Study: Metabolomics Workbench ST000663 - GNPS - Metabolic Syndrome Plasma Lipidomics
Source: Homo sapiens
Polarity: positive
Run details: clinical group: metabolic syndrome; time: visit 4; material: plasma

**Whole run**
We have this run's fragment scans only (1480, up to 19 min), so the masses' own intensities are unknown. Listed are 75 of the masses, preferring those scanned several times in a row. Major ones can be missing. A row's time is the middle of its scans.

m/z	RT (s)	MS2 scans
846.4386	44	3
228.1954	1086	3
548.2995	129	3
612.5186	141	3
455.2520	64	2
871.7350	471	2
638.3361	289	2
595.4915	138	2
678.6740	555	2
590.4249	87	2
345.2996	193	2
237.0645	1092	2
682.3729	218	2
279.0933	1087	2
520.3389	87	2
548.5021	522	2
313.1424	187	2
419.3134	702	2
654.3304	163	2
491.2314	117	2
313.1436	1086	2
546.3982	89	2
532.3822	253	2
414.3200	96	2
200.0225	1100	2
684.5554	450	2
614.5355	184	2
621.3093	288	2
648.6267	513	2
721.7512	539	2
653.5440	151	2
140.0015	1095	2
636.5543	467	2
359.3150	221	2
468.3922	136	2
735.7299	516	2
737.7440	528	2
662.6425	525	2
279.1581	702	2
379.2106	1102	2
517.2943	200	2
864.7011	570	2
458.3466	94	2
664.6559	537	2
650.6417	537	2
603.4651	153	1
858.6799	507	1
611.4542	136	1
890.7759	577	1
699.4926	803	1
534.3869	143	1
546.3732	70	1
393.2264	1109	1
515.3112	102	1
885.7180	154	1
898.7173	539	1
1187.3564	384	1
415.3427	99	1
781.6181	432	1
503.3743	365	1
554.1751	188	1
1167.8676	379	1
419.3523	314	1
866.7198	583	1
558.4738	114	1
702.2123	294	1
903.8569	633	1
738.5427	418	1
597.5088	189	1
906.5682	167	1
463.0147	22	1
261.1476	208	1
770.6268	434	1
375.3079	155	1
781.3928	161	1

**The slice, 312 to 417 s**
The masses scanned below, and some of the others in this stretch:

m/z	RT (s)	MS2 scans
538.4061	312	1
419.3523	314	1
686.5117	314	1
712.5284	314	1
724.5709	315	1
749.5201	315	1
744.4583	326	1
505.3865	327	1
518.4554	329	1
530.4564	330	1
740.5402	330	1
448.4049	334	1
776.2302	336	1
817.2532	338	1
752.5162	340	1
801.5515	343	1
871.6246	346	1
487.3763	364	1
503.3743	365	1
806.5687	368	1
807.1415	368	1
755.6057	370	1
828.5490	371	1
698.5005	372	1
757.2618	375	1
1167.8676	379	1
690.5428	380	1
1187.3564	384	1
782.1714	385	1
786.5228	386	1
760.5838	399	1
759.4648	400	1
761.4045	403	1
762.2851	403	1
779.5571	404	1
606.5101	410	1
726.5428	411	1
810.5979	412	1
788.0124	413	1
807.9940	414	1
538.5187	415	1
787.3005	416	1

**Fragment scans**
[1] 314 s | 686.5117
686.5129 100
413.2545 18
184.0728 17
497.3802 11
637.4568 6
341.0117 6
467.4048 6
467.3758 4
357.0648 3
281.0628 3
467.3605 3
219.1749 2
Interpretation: ether phosphatidylcholine; PC O-30:3; C38H72NO7P; [M+H]+.
Fragment ions: m/z 686.5129 precursor; m/z 637.4568 C37H66O6P+; m/z 219.1749 C15H23O+; m/z 184.0728 C5H15NO4P+

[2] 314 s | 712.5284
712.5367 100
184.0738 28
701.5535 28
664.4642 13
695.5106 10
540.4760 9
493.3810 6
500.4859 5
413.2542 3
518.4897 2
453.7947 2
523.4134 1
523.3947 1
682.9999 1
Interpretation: ether phosphatidylcholine; PC O-32:4; C40H74NO7P; [M+H]+.
Fragment ions: m/z 712.5367 precursor; m/z 523.4134 C28H60O6P+ (C12H15NO lost); m/z 523.3947 C31H56O4P+ (C9H19NO3 lost); m/z 500.4859 C34H62NO+; m/z 493.3810 C30H54O3P+; m/z 184.0738 C5H15NO4P+

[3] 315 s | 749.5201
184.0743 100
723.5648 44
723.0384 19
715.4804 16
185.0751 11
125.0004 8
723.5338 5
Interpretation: Probably SM 37:7;O3, C42H73N2O7P, as [M+H]+.
Fragment ions: m/z 715.4804 C41H68N2O6P+; m/z 184.0743 C5H15NO4P+; m/z 125.0004 C2H6O4P+

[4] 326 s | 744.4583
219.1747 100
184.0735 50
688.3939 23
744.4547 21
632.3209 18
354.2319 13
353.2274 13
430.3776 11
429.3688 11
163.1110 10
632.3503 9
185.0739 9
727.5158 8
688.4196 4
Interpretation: Level 3: PC 34:9 | C42H66NO8P | [M+H]+.
Fragment ions: m/z 744.4547 precursor; m/z 688.3939 C38H59NO8P+ (C4H8 lost); m/z 354.2319 C20H35O3P+•; m/z 353.2274 C27H29+; m/z 219.1747 C15H23O+; m/z 184.0735 C5H15NO4P+; m/z 163.1110 C11H15O+

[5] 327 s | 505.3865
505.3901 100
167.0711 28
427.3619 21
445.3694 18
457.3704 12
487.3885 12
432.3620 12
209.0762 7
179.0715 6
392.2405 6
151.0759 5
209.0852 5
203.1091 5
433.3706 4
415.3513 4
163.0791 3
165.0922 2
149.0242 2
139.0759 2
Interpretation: Precursor loses C2H4O2 to 445.3694. Fragments with one fitting formula: 165.0922 C10H13O2+. No confident formula. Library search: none.

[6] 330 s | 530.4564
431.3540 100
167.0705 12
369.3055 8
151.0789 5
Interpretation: Ion formula C34H60NO3+; adduct and structure open.
Fragment ions: m/z 431.3540 C28H47O3+ (C6H13N lost); m/z 167.0705 C9H11O3+

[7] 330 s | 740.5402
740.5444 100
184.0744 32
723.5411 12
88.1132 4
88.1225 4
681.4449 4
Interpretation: Best ion formula, uncertain: C38H79NO10P+.
Fragment ions: m/z 740.5444 precursor; m/z 184.0744 C5H15NO4P+; m/z 88.1132 C5H14N+

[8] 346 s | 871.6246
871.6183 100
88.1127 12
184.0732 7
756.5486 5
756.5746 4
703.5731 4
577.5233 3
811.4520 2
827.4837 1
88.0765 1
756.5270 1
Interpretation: Fragments with one fitting formula: 88.1127 C5H14N+, 88.0765 C4H10NO+. No confident formula. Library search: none.

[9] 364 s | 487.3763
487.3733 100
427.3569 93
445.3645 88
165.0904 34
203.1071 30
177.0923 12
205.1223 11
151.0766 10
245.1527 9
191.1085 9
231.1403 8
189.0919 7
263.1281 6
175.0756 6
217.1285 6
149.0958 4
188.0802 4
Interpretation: Precursor loses C2H4O2 to 427.3569. Fragments with one fitting formula: 151.0766 C9H11O2+. No confident formula. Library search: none.

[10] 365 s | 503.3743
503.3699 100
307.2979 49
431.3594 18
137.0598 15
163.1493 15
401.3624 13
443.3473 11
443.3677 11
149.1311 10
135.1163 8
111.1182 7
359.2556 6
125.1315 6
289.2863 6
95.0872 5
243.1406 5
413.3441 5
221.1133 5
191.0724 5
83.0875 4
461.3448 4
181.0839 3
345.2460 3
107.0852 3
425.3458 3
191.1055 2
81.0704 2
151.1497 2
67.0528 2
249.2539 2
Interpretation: Fragments with one fitting formula: 163.1493 C12H19+, 135.1163 C10H15+, 107.0852 C8H11+. No confident formula. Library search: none.

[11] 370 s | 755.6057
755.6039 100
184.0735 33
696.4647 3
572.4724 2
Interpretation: C43H84N2O6P+; most likely C43H83N2O6P as [M+H]+. No structure assigned.
Fragment ions: m/z 755.6039 precursor; m/z 184.0735 C5H15NO4P+

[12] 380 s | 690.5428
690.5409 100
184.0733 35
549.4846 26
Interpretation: ether phosphatidylcholine; PC O-30:1; C38H76NO7P; [M+H]+.
Fragment ions: m/z 690.5409 precursor; m/z 184.0733 C5H15NO4P+

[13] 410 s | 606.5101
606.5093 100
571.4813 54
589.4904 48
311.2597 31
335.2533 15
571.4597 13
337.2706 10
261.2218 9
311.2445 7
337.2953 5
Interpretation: Best ion formula, uncertain: C37H68NO5+. A better scan would help confirm this.

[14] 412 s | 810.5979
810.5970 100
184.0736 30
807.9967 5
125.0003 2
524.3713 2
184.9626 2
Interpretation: Fragments are those of a phosphatidylcholine. Mass fits PC 38:4, C46H84NO8P, as [M+H]+.
Fragment ions: m/z 810.5970 precursor; m/z 524.3713 C26H55NO7P+; m/z 184.0736 C5H15NO4P+; m/z 125.0003 C2H6O4P+

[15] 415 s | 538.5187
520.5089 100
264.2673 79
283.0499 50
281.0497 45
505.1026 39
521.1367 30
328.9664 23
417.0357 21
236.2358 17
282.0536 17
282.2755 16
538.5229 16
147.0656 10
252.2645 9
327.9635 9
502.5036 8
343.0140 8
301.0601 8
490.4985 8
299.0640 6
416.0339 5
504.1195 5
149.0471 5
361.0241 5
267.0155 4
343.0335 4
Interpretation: Ion formula C34H68NO3+; adduct and structure open. A better scan would help confirm this.

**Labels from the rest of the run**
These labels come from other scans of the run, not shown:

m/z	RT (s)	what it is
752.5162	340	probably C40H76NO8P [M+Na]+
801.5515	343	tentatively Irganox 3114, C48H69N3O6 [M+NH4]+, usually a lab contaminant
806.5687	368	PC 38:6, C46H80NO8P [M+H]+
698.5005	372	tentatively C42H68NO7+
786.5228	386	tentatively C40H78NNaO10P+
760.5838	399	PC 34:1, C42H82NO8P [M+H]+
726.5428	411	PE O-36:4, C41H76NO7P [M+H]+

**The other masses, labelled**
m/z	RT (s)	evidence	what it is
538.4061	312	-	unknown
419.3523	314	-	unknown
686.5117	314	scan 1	PC O-30:3, C38H72NO7P [M+H]+
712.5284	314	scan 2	PC O-32:4, C40H74NO7P [M+H]+
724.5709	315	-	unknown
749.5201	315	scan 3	likely SM 37:7;O3, C42H73N2O7P [M+H]+
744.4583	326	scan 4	PC 34:9, C42H66NO8P [M+H]+
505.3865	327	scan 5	unknown
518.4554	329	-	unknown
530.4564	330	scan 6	C34H60NO3+
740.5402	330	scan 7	tentatively C38H79NO10P+
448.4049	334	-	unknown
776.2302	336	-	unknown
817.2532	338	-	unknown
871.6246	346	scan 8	unknown
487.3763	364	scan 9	unknown
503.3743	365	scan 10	unknown
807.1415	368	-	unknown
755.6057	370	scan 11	probably C43H83N2O6P [M+H]+
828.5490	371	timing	probably [M+Na]+ of the molecule that gives 806.5687 (PC 38:6)
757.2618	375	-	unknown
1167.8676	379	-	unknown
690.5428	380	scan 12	PC O-30:1, C38H76NO7P [M+H]+
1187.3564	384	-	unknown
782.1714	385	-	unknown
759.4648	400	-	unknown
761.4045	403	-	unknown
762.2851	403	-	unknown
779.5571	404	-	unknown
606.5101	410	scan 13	tentatively C37H68NO5+
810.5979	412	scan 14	PC 38:4, C46H84NO8P [M+H]+
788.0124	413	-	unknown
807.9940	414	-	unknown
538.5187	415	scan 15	probably C34H68NO3+
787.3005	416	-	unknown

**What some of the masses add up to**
- At 368 s, 2 masses probably come from one molecule, PC 38:6 (C46H80NO8P): 806.5687 [M+H]+ and 828.5490 [M+Na]+.